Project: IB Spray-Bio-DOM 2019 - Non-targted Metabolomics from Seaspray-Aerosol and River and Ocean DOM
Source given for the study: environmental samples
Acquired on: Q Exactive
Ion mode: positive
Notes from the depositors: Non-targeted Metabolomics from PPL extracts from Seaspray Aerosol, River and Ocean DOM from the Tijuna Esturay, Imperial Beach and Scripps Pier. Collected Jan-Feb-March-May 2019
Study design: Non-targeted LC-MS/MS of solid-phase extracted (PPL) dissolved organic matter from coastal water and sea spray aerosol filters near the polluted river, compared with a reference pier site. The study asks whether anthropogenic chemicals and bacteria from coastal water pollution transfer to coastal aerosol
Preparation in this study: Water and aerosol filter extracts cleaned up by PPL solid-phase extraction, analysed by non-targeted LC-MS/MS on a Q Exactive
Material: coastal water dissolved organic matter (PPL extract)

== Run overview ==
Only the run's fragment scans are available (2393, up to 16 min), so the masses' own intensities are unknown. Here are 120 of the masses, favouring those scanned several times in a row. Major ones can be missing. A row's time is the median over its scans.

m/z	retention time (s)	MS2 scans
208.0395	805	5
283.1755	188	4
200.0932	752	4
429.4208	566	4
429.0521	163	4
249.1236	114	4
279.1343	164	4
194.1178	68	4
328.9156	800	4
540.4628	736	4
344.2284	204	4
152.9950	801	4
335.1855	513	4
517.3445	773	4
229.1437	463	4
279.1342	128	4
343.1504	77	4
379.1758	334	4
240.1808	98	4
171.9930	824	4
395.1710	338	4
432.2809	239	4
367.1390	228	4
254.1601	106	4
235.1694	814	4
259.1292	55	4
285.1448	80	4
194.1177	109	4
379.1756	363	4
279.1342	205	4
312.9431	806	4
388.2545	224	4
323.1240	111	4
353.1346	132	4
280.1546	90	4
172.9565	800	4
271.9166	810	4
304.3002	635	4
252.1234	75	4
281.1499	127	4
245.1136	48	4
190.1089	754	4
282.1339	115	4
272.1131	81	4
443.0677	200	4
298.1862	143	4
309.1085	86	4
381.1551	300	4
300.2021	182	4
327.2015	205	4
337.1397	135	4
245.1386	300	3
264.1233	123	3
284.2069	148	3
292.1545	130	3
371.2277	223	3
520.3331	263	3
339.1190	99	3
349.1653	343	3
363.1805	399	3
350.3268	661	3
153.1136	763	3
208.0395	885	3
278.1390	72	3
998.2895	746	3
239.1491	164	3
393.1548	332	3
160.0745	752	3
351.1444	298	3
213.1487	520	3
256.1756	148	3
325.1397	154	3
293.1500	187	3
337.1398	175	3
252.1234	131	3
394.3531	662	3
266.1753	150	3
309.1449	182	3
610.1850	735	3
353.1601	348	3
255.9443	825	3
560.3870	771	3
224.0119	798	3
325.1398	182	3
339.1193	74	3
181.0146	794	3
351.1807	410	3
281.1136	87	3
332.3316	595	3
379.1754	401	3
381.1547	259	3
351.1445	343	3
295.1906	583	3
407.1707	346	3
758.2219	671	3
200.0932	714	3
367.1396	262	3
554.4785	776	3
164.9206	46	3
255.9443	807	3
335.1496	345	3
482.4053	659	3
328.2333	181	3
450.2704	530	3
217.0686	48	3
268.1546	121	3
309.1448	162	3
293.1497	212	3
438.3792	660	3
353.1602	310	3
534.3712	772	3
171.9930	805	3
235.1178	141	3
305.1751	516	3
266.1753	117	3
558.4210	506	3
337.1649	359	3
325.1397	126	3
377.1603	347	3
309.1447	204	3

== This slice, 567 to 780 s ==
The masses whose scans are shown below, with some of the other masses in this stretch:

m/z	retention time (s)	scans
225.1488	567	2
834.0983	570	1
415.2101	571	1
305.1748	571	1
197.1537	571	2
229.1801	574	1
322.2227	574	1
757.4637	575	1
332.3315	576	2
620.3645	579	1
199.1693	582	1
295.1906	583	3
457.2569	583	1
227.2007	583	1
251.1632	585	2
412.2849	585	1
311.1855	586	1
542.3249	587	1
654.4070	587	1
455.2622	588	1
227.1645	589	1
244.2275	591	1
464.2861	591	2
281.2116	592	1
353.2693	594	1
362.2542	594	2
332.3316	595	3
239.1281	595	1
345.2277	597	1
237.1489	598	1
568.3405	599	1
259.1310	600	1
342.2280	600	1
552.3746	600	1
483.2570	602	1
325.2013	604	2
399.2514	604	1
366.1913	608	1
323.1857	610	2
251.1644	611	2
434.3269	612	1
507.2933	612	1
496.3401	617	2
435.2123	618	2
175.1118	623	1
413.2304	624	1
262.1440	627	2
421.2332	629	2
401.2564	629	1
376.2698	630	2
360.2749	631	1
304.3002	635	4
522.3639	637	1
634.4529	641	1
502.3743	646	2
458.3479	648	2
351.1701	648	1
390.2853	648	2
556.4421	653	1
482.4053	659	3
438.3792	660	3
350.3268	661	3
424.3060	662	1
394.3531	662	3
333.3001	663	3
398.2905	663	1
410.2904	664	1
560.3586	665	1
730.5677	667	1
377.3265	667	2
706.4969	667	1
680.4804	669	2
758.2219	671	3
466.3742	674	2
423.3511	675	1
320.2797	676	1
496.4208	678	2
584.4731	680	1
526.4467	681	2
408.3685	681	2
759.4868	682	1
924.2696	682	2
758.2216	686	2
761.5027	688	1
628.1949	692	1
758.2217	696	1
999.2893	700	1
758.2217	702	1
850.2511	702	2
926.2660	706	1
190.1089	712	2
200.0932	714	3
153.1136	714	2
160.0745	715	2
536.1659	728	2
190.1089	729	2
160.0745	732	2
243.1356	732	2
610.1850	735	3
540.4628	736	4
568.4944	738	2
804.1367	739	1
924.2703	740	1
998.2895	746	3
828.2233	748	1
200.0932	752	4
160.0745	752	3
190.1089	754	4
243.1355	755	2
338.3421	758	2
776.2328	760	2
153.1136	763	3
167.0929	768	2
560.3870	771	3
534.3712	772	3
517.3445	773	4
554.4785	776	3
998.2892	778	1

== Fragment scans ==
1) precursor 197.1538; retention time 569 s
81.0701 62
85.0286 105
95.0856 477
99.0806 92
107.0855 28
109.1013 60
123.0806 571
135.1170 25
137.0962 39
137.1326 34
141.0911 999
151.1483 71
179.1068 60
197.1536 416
Composition C12H21O2+; not identified further.
Peak assignments: 81.0701: C6H9+ | 85.0286: C4H5O2+ | 95.0856: C7H11+ | 99.0806: C6H11O+ | 109.1013: C8H13+ | 123.0806: C8H11O+ | 141.0911: C8H13O2+ | 151.1483: C11H19+ | 197.1536: C12H21O2+ precursor

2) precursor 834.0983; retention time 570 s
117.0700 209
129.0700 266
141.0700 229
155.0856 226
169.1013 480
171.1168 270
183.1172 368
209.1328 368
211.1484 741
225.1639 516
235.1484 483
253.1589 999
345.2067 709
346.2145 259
Fragments with one fitting formula: 171.1168 C13H15+, 169.1013 C13H13+, 155.0856 C12H11+, 141.0700 C11H9+, 129.0700 C10H9+, 117.0700 C9H9+.

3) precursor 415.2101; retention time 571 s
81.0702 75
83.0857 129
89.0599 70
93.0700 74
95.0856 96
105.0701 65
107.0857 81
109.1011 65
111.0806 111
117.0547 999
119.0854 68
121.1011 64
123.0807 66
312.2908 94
Ranked ion formulas (unconfirmed): C17H36O9P+ 0.50. Fragments with one fitting formula: 123.0807 C8H11O+, 121.1011 C9H13+, 119.0854 C9H11+, 117.0547 C5H9O3+, 111.0806 C7H11O+, 109.1011 C8H13+, 107.0857 C8H11+, 105.0701 C8H9+, 95.0856 C7H11+, 93.0700 C7H9+, 89.0599 C4H9O2+, 83.0857 C6H11+, 81.0702 C6H9+.

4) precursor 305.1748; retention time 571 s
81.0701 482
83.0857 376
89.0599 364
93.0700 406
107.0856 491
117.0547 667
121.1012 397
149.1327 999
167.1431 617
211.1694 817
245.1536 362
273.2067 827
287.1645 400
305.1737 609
Composition C18H25O4+; not identified further.
Peak assignments: 81.0701: C6H9+ | 83.0857: C6H11+ | 93.0700: C7H9+ | 107.0856: C8H11+ | 117.0547: C5H9O3+ | 121.1012: C9H13+ | 149.1327: C11H17+ | 167.1431: C11H19O+ | 245.1536: C16H21O2+ | 287.1645: C18H23O3+ | 305.1737: C18H25O4+ precursor

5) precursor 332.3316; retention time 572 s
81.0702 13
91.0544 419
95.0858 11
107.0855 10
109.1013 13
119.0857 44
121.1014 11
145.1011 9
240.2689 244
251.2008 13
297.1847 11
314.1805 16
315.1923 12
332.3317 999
Benzyl-dimethyl-tetradecylammonium, CCCCCCCCCCCCCC[N+](C)(C)Cc1ccccc1 or a close isomer (C23H42N, [M]+).
Peak assignments: 91.0544: C7H7+ | 119.0857: C9H11+ | 240.2689: C16H34N+ | 332.3317: C23H42N+ precursor

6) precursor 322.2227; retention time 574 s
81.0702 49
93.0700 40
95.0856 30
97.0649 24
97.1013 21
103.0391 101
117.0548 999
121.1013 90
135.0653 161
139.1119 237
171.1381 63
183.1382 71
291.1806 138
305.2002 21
Composition C15H32NO6+; not identified further.
Peak assignments: 81.0702: C6H9+ | 93.0700: C7H9+ | 103.0391: C4H7O3+ | 117.0548: C5H9O3+ | 121.1013: C9H13+ | 135.0653: C5H11O4+ | 139.1119: C9H15O+ | 171.1381: C10H19O2+ | 291.1806: C14H27O6+

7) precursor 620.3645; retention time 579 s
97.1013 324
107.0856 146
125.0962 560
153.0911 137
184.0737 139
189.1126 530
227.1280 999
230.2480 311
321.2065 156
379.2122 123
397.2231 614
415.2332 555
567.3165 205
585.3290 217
Composition C30H54NO12+; not identified further.
Peak assignments: 97.1013: C7H13+ | 107.0856: C8H11+ | 125.0962: C8H13O+ | 153.0911: C9H13O2+ | 189.1126: C9H17O4+ | 227.1280: C12H19O4+ | 230.2480: C14H32NO+ | 321.2065: C19H29O4+ | 397.2231: C21H33O7+ | 415.2332: C21H35O8+ | 567.3165: C30H47O10+ | 585.3290: C30H49O11+

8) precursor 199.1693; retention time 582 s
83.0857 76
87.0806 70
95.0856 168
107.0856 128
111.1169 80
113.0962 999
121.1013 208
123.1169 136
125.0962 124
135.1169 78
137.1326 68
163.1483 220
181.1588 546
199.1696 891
Composition C12H23O2+; not identified further.
Peak assignments: 83.0857: C6H11+ | 87.0806: C5H11O+ | 95.0856: C7H11+ | 107.0856: C8H11+ | 111.1169: C8H15+ | 113.0962: C7H13O+ | 121.1013: C9H13+ | 123.1169: C9H15+ | 125.0962: C8H13O+ | 135.1169: C10H15+ | 137.1326: C10H17+ | 163.1483: C12H19+ | 181.1588: C12H21O+ | 199.1696: C12H23O2+ precursor

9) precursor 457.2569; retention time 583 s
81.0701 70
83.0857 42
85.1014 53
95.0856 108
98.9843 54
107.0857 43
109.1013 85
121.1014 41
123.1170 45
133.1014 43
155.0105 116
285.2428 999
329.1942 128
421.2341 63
Probably LPG 14:0, C20H41O9P, as [M+H]+.
Peak assignments: 81.0701: C6H9+ | 83.0857: C6H11+ | 85.1014: C6H13+ | 95.0856: C7H11+ | 98.9843: H4O4P+ | 107.0857: C8H11+ | 109.1013: C8H13+ | 121.1014: C9H13+ | 123.1170: C9H15+ | 133.1014: C10H13+ | 155.0105: C3H8O5P+ | 285.2428: C17H33O3+

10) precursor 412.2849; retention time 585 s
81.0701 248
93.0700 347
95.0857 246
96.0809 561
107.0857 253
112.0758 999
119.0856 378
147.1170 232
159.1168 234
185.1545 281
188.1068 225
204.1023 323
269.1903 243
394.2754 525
Composition C26H38NO3+; not identified further.
Peak assignments: 81.0701: C6H9+ | 93.0700: C7H9+ | 95.0857: C7H11+ | 96.0809: C6H10N+ | 107.0857: C8H11+ | 112.0758: C6H10NO+ | 119.0856: C9H11+ | 147.1170: C11H15+ | 159.1168: C12H15+ | 185.1545: C11H21O2+ | 188.1068: C12H14NO+ | 204.1023: C12H14NO2+ | 269.1903: C19H25O+ | 394.2754: C26H36NO2+

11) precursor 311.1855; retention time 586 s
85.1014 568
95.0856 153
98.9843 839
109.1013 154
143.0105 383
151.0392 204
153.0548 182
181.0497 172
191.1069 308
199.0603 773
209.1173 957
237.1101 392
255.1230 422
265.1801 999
Ion C17H27O5+, likely [M+H]+ of C17H26O5; structure open.
Peak assignments: 85.1014: C6H13+ | 95.0856: C7H11+ | 109.1013: C8H13+ | 151.0392: C8H7O3+ | 153.0548: C8H9O3+ | 181.0497: C9H9O4+ | 191.1069: C12H15O2+ | 199.0603: C9H11O5+ | 209.1173: C12H17O3+ | 255.1230: C13H19O5+ | 265.1801: C16H25O3+

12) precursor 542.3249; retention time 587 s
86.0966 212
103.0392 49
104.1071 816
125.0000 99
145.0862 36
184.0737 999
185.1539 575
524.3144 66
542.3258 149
Fragments are those of a lysophosphatidylcholine. Mass fits LPC 20:5, C28H48NO7P, as [M+H]+.
Peak assignments: 86.0966: C5H12N+ | 103.0392: C4H7O3+ | 104.1071: C5H14NO+ | 125.0000: C2H6O4P+ | 184.0737: C5H15NO4P+ | 185.1539: C11H21O2+ | 524.3144: C28H47NO6P+ | 542.3258: C28H49NO7P+ precursor

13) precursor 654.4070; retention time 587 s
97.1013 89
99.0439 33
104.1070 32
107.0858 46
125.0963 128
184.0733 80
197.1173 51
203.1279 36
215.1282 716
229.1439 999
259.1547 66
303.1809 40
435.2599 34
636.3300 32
Ion C31H60NO13+, likely [M+NH4]+ of C31H56O13; structure open. Likely class: Carboxylic acids and derivatives.
Peak assignments: 97.1013: C7H13+ | 107.0858: C8H11+ | 125.0963: C8H13O+ | 197.1173: C11H17O3+ | 215.1282: C11H19O4+ | 229.1439: C12H21O4+ | 259.1547: C13H23O5+
Possible structures for C31H56O13 [M+NH4]+ (probability): O=C(O)CCCCCCCCC(=O)OCCOCCOCCOCCOCCOCCOC(=O)CCCCCCCC(=O)O (in silico), p=0.22 | other, p=0.78

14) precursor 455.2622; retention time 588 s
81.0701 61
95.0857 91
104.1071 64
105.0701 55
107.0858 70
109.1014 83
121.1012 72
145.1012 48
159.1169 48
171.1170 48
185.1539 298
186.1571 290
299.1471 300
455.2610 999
Best ion formula, uncertain: C22H40NaO8+. This ion alone may not settle the call.
Peak assignments: 81.0701: C6H9+ | 95.0857: C7H11+ | 105.0701: C8H9+ | 107.0858: C8H11+ | 109.1014: C8H13+ | 121.1012: C9H13+ | 145.1012: C11H13+ | 159.1169: C12H15+ | 171.1170: C13H15+ | 185.1539: C11H21O2+ | 299.1471: C13H24NaO6+ | 455.2610: C22H40NaO8+ precursor

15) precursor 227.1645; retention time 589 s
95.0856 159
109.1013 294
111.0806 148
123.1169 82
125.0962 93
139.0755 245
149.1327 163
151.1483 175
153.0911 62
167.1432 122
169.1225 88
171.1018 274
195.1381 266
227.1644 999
Ion C13H23O3+, likely [M+H]+ of C13H22O3; structure open.
Peak assignments: 95.0856: C7H11+ | 109.1013: C8H13+ | 111.0806: C7H11O+ | 123.1169: C9H15+ | 125.0962: C8H13O+ | 139.0755: C8H11O2+ | 149.1327: C11H17+ | 151.1483: C11H19+ | 153.0911: C9H13O2+ | 167.1432: C11H19O+ | 169.1225: C10H17O2+ | 171.1018: C9H15O3+ | 195.1381: C12H19O2+ | 227.1644: C13H23O3+ precursor

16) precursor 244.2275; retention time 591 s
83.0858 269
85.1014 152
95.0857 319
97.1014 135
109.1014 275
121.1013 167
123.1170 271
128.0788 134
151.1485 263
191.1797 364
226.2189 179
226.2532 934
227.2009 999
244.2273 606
Composition C14H30NO2+; not identified further.
Peak assignments: 83.0858: C6H11+ | 85.1014: C6H13+ | 95.0857: C7H11+ | 97.1014: C7H13+ | 109.1014: C8H13+ | 121.1013: C9H13+ | 123.1170: C9H15+ | 151.1485: C11H19+ | 191.1797: C14H23+ | 227.2009: C14H27O2+ | 244.2273: C14H30NO2+ precursor

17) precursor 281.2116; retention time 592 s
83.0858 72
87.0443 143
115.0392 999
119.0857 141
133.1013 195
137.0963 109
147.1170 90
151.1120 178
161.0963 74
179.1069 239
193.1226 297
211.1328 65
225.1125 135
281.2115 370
Composition C17H29O3+; not identified further.
Peak assignments: 83.0858: C6H11+ | 87.0443: C4H7O2+ | 115.0392: C5H7O3+ | 119.0857: C9H11+ | 133.1013: C10H13+ | 137.0963: C9H13O+ | 147.1170: C11H15+ | 151.1120: C10H15O+ | 179.1069: C11H15O2+ | 193.1226: C12H17O2+ | 211.1328: C12H19O3+ | 281.2115: C17H29O3+ precursor

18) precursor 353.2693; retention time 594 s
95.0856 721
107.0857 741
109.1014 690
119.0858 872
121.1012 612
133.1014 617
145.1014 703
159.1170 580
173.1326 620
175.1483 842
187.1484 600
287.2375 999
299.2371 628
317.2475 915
Ion C21H37O4+, likely [M+H]+ of C21H36O4; structure open.
Peak assignments: 95.0856: C7H11+ | 107.0857: C8H11+ | 109.1014: C8H13+ | 119.0858: C9H11+ | 121.1012: C9H13+ | 133.1014: C10H13+ | 145.1014: C11H13+ | 159.1170: C12H15+ | 173.1326: C13H17+ | 175.1483: C13H19+ | 187.1484: C14H19+ | 287.2375: C20H31O+ | 299.2371: C21H31O+ | 317.2475: C21H33O2+

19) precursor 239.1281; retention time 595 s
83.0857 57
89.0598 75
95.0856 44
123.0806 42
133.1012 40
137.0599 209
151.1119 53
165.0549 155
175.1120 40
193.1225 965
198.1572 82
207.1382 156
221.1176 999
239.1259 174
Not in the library, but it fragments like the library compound (CC(C(=O)O)=C1CCC2(C)CCC(O)C(C)C2C1=O) offset by -28.0313 = -C2H4. So [M+H]+ of C13H18O4. Treat the relationship as a lead only.
Peak assignments: 83.0857: C6H11+ | 95.0856: C7H11+ | 123.0806: C8H11O+ | 133.1012: C10H13+ | 175.1120: C12H15O+ | 193.1225: C12H17O2+ | 221.1176: C13H17O3+ | 239.1259: C13H19O4+ precursor

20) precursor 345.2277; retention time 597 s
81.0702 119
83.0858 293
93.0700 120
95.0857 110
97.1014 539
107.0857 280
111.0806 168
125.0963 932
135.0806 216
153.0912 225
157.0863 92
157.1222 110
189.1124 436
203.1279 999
Ion C18H33O6+, likely [M+H]+ of C18H32O6; structure open.
Peak assignments: 81.0702: C6H9+ | 83.0858: C6H11+ | 93.0700: C7H9+ | 95.0857: C7H11+ | 97.1014: C7H13+ | 107.0857: C8H11+ | 111.0806: C7H11O+ | 125.0963: C8H13O+ | 135.0806: C9H11O+ | 153.0912: C9H13O2+ | 157.0863: C8H13O3+ | 157.1222: C9H17O2+ | 189.1124: C9H17O4+ | 203.1279: C10H19O4+

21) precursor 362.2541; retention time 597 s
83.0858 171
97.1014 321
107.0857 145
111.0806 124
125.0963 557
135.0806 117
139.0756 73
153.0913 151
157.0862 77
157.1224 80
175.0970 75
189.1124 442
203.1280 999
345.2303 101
Appears at about the same time as scan 20, and together they fit one molecule, C18H32O6, as [M+H]+ there and [M+NH4]+ here. That would make the ion C18H36NO6+.
Peak assignments: 83.0858: C6H11+ | 97.1014: C7H13+ | 107.0857: C8H11+ | 111.0806: C7H11O+ | 125.0963: C8H13O+ | 135.0806: C9H11O+ | 139.0756: C8H11O2+ | 153.0913: C9H13O2+ | 157.0862: C8H13O3+ | 157.1224: C9H17O2+ | 175.0970: C8H15O4+ | 189.1124: C9H17O4+ | 203.1280: C10H19O4+

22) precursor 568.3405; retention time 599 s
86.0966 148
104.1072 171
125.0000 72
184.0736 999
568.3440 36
lysophosphatidylcholine; LPC 22:6; C30H50NO7P; [M+H]+.
Peak assignments: 86.0966: C5H12N+ | 104.1072: C5H14NO+ | 125.0000: C2H6O4P+ | 184.0736: C5H15NO4P+ | 568.3440: C30H51NO7P+ precursor

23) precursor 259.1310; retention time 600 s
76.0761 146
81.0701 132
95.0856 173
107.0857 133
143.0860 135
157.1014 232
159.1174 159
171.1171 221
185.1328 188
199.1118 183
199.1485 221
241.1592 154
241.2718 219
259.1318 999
Composition C14H20NaO3+; not identified further. This ion alone may not settle the call.
Peak assignments: 81.0701: C6H9+ | 95.0856: C7H11+ | 107.0857: C8H11+ | 143.0860: C11H11+ | 157.1014: C12H13+ | 159.1174: C12H15+ | 171.1171: C13H15+ | 185.1328: C14H17+ | 199.1118: C14H15O+ | 259.1318: C14H20NaO3+ precursor

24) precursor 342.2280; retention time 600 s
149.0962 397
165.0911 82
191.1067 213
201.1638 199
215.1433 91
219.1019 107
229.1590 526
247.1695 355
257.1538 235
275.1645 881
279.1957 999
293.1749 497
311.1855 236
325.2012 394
Ion C18H32NO5+, likely [M+NH4]+ of C18H28O5; structure open.
Peak assignments: 149.0962: C10H13O+ | 165.0911: C10H13O2+ | 201.1638: C15H21+ | 215.1433: C15H19O+ | 229.1590: C16H21O+ | 247.1695: C16H23O2+ | 257.1538: C17H21O2+ | 275.1645: C17H23O3+ | 279.1957: C17H27O3+ | 293.1749: C17H25O4+ | 311.1855: C17H27O5+ | 325.2012: C18H29O5+

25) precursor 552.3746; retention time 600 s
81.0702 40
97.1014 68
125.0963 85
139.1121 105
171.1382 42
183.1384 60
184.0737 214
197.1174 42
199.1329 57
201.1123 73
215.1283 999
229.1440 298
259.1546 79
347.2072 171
Ion C27H54NO10+, likely [M+NH4]+ of C27H50O10; structure open.
Peak assignments: 97.1014: C7H13+ | 125.0963: C8H13O+ | 139.1121: C9H15O+ | 171.1382: C10H19O2+ | 183.1384: C11H19O2+ | 197.1174: C11H17O3+ | 199.1329: C11H19O3+ | 201.1123: C10H17O4+ | 215.1283: C11H19O4+ | 229.1440: C12H21O4+ | 259.1546: C13H23O5+ | 347.2072: C17H31O7+

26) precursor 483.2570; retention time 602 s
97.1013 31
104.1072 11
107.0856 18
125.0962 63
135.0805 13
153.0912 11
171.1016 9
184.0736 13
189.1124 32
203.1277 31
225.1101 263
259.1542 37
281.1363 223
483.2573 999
Ion C23H40NaO9+, likely [M+Na]+ of C23H40O9; structure open. Likely class: Glycerolipids.
Peak assignments: 97.1013: C7H13+ | 107.0856: C8H11+ | 125.0962: C8H13O+ | 135.0805: C9H11O+ | 153.0912: C9H13O2+ | 189.1124: C9H17O4+ | 203.1277: C10H19O4+ | 225.1101: C10H18NaO4+ | 259.1542: C13H23O5+ | 281.1363: C13H22NaO5+ | 483.2573: C23H40NaO9+ precursor

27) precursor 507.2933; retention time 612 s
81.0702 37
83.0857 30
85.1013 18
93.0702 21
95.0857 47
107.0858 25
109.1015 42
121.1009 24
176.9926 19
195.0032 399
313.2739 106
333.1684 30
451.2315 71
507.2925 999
Best ion formula, uncertain: C26H44NaO8+. A better scan would help confirm this.

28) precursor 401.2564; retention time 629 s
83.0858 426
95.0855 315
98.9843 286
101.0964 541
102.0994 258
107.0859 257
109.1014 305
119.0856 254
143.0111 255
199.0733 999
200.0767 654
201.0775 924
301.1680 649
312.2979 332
Fragments with one fitting formula: 119.0856 C9H11+, 109.1014 C8H13+, 107.0859 C8H11+, 101.0964 C6H13O+, 95.0855 C7H11+, 83.0858 C6H11+.

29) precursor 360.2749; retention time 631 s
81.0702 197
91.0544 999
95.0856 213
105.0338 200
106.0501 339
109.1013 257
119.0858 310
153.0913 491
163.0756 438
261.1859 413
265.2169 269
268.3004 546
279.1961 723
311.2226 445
Best ion formula, uncertain: C19H38NO5+.
Peak assignments: 81.0702: C6H9+ | 91.0544: C7H7+ | 95.0856: C7H11+ | 105.0338: C7H5O+ | 106.0501: C3H8NO3+ | 109.1013: C8H13+ | 119.0858: C9H11+ | 153.0913: C9H13O2+ | 163.0756: C10H11O2+ | 261.1859: C17H25O2+ | 265.2169: C17H29O2+ | 279.1961: C17H27O3+ | 311.2226: C18H31O4+

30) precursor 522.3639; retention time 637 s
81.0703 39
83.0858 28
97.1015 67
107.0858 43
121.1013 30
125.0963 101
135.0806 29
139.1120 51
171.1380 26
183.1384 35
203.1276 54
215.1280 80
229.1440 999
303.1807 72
Ion C26H52NO9+, likely [M+NH4]+ of C26H48O9; structure open.
Peak assignments: 97.1015: C7H13+ | 107.0858: C8H11+ | 125.0963: C8H13O+ | 139.1120: C9H15O+ | 203.1276: C10H19O4+ | 215.1280: C11H19O4+ | 229.1440: C12H21O4+ | 303.1807: C15H27O6+

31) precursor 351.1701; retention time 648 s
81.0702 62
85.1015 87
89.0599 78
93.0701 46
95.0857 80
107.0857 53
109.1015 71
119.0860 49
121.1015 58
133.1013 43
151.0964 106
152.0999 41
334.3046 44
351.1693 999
Ion C17H29NaO4P+, likely [M+Na]+ of C17H29O4P; structure open. This ion alone may not settle the call.
Peak assignments: 81.0702: C6H9+ | 85.1015: C6H13+ | 93.0701: C7H9+ | 95.0857: C7H11+ | 107.0857: C8H11+ | 109.1015: C8H13+ | 119.0860: C9H11+ | 121.1015: C9H13+ | 133.1013: C10H13+ | 351.1693: C17H29NaO4P+ precursor

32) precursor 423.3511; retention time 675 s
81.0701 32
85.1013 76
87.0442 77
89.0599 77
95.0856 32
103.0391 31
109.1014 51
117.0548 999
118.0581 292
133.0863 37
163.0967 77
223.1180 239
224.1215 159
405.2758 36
Ion C22H48NO6+, likely [M+NH4]+ of C22H44O6; structure open. What was isolated is the M+1 isotope of that ion.

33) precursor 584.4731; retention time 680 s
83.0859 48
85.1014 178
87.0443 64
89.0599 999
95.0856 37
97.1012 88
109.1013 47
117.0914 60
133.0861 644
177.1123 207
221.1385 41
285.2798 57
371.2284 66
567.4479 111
[M+NH4]+ of C30H62O9; a weak lead is CCCCCCCCCCCCCCOCCOCCOCCOCCOCCOCCOCCOCCO or something close to it. Likely class: Organooxygen compounds.
Peak assignments: 83.0859: C6H11+ | 85.1014: C6H13+ | 87.0443: C4H7O2+ | 89.0599: C4H9O2+ | 97.1012: C7H13+ | 109.1013: C8H13+ | 117.0914: C6H13O2+ | 133.0861: C6H13O3+ | 177.1123: C8H17O4+ | 221.1385: C10H21O5+ | 285.2798: C18H37O2+ | 371.2284: C16H35O9+ | 567.4479: C30H63O9+
Possible structures for C30H62O9 [M+NH4]+ (probability): CCCCCCCCCCCCCCOCCOCCOCCOCCOCCOCCOCCOCCO, p=0.44 | other, p=0.56

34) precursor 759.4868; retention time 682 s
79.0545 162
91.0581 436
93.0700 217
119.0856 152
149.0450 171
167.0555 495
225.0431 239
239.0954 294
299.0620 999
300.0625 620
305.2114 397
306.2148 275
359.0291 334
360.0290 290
Fragments with one fitting formula: 149.0450 C5H9O5+, 119.0856 C9H11+, 93.0700 C7H9+, 79.0545 C6H7+.

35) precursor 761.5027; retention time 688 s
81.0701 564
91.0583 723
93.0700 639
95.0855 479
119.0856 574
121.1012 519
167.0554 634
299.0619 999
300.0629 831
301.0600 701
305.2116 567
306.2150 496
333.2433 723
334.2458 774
Fragments with one fitting formula: 121.1012 C9H13+, 119.0856 C9H11+, 95.0855 C7H11+, 93.0700 C7H9+, 81.0701 C6H9+.

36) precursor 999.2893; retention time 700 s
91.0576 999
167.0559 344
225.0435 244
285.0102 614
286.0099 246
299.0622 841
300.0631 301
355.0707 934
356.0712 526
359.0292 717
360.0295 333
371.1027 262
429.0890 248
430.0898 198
Reads as siloxane background ion.

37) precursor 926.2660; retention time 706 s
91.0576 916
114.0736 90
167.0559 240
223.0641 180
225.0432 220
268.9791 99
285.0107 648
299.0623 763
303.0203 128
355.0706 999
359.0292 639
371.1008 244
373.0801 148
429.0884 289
Reads as siloxane background ion.

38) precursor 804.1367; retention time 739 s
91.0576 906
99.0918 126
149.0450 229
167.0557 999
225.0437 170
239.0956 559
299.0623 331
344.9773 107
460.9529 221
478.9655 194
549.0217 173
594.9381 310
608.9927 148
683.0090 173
Reads as siloxane background ion.

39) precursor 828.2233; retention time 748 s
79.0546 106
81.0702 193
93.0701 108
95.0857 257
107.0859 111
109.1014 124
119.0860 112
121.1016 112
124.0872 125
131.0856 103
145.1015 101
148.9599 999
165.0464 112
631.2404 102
Fragments with one fitting formula: 145.1015 C11H13+, 131.0856 C10H11+, 124.0872 C6H10N3+, 121.1016 C9H13+, 119.0860 C9H11+, 109.1014 C8H13+, 107.0859 C8H11+, 95.0857 C7H11+, 93.0701 C7H9+, 81.0702 C6H9+, 79.0546 C6H7+.

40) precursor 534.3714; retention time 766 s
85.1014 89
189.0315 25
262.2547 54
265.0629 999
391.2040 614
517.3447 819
Best ion formula, uncertain: C31H53NO4P+.
Peak assignments: 85.1014: C6H13+ | 265.0629: C13H14O4P+ | 391.2040: C22H32O4P+ | 517.3447: C31H50O4P+

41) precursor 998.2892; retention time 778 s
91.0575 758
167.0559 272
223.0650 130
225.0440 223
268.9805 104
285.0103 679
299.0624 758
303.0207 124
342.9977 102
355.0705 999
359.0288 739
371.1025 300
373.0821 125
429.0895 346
Reads as siloxane background ion.

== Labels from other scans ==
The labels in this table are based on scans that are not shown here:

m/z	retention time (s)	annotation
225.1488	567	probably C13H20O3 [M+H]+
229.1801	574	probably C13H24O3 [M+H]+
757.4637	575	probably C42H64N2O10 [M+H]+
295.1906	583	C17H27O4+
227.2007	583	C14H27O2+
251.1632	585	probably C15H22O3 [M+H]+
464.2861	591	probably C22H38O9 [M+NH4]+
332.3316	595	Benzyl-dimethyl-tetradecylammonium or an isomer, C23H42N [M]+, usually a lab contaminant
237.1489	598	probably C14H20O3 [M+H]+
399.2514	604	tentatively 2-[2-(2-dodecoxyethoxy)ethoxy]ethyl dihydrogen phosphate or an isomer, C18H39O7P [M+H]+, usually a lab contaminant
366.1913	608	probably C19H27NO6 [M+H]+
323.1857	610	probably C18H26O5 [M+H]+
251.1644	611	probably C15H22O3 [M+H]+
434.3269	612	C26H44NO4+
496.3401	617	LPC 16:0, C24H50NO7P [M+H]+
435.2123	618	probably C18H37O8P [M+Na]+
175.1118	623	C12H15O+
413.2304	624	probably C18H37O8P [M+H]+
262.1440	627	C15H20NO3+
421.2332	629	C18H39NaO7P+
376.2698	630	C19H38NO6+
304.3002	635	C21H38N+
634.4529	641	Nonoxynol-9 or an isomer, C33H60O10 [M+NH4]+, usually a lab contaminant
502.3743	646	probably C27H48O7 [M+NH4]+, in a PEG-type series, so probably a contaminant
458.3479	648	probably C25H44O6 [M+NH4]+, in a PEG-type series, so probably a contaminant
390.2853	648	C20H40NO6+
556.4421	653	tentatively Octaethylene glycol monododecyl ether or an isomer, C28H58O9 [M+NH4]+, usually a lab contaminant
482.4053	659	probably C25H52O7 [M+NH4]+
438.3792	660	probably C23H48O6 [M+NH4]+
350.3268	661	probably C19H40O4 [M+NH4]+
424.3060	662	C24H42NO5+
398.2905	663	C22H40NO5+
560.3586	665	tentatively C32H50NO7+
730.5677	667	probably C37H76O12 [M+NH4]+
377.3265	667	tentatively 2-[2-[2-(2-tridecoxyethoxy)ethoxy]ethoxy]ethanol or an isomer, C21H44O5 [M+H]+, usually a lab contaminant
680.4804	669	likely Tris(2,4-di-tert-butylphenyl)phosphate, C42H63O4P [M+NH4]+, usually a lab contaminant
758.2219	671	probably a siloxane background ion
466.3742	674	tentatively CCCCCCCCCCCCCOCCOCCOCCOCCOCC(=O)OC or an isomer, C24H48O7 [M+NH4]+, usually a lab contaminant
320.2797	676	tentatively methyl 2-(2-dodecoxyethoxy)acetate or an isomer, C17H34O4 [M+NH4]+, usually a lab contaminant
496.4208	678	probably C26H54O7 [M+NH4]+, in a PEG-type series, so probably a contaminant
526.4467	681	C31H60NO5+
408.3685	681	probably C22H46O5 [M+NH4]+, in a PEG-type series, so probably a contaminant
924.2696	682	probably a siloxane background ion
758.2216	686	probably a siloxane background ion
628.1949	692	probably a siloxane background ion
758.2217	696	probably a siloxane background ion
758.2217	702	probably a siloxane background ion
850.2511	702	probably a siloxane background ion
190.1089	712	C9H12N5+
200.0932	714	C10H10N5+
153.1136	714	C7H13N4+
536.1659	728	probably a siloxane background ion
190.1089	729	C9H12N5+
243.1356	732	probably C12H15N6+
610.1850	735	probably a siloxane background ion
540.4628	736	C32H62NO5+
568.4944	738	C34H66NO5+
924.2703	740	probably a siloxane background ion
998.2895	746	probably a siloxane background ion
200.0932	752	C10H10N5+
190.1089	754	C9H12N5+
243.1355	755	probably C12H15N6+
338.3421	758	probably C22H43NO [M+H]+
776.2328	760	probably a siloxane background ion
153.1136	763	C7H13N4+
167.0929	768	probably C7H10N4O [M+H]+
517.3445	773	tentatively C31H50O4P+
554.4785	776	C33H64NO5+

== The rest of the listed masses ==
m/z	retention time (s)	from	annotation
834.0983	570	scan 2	not assigned
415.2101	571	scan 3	not assigned
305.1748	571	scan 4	C18H25O4+
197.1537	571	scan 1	C12H21O2+
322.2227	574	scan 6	C15H32NO6+, in a PEG-type series, so probably a contaminant
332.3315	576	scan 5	Benzyl-dimethyl-tetradecylammonium or an isomer, C23H42N [M]+, usually a lab contaminant
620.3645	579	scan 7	C30H54NO12+
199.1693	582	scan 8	C12H23O2+
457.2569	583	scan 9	likely LPG 14:0, C20H41O9P [M+H]+
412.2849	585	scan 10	C26H38NO3+
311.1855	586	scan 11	probably C17H26O5 [M+H]+
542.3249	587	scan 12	LPC 20:5, C28H48NO7P [M+H]+
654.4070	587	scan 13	probably C31H56O13 [M+NH4]+
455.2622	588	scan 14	tentatively C22H40NaO8+
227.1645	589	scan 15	probably C13H22O3 [M+H]+
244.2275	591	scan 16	C14H30NO2+
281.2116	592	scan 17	C17H29O3+
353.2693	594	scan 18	probably C21H36O4 [M+H]+
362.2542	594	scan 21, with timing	probably [M+NH4]+ of the molecule that gives 345.2277 (C18H32O6)
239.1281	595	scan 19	probably C13H18O4 [M+H]+
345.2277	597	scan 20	probably C18H32O6 [M+H]+
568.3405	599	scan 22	LPC 22:6, C30H50NO7P [M+H]+
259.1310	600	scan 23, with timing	probably [M+Na]+ of the molecule that gives 237.1489 (C14H20O3)
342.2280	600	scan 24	probably C18H28O5 [M+NH4]+
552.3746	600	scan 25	probably C27H50O10 [M+NH4]+
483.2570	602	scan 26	probably C23H40O9 [M+Na]+
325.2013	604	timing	probably [M+H]+ of the molecule that gives 342.2280 (C18H28O5)
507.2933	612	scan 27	tentatively C26H44NaO8+
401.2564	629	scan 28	not assigned
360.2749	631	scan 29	tentatively C19H38NO5+
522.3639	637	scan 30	probably C26H48O9 [M+NH4]+
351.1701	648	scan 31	probably C17H29O4P [M+Na]+
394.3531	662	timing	probably [M+NH4]+ of the molecule that gives 377.3265 (C21H44O5), usually a lab contaminant
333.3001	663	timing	probably [M+H]+ of the molecule that gives 350.3268 (C19H40O4)
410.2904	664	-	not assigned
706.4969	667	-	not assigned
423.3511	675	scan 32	perhaps an isotope peak of C22H48NO6+
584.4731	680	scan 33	tentatively CCCCCCCCCCCCCCOCCOCCOCCOCCOCCOCCOCCOCCO or an isomer, C30H62O9 [M+NH4]+, usually a lab contaminant
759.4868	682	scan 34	not assigned
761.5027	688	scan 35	not assigned
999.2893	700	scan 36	probably a siloxane background ion
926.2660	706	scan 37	probably a siloxane background ion
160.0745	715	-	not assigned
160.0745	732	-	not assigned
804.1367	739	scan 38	probably a siloxane background ion
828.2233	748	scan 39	not assigned
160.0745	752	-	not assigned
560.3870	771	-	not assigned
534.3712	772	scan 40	tentatively C31H53NO4P+
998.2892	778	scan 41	probably a siloxane background ion

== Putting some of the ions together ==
- At 597 s, 2 masses probably come from one molecule, C18H32O6: 345.2277 [M+H]+ and 362.2542 [M+NH4]+.
- At 598 s, 2 masses probably come from one molecule, C14H20O3: 237.1489 [M+H]+ and 259.1310 [M+Na]+.
- At 600 s, 2 masses probably come from one molecule, C18H28O5: 342.2280 [M+NH4]+ and 325.2013 [M+H]+.
- At 661 s, 2 masses probably come from one molecule, C19H40O4: 350.3268 [M+NH4]+ and 333.3001 [M+H]+.
- At 667 s, 2 masses probably come from one molecule, tentatively 2-[2-[2-(2-tridecoxyethoxy)ethoxy]ethoxy]ethanol or an isomer (C21H44O5), usually a lab contaminant: 377.3265 [M+H]+ and 394.3531 [M+NH4]+.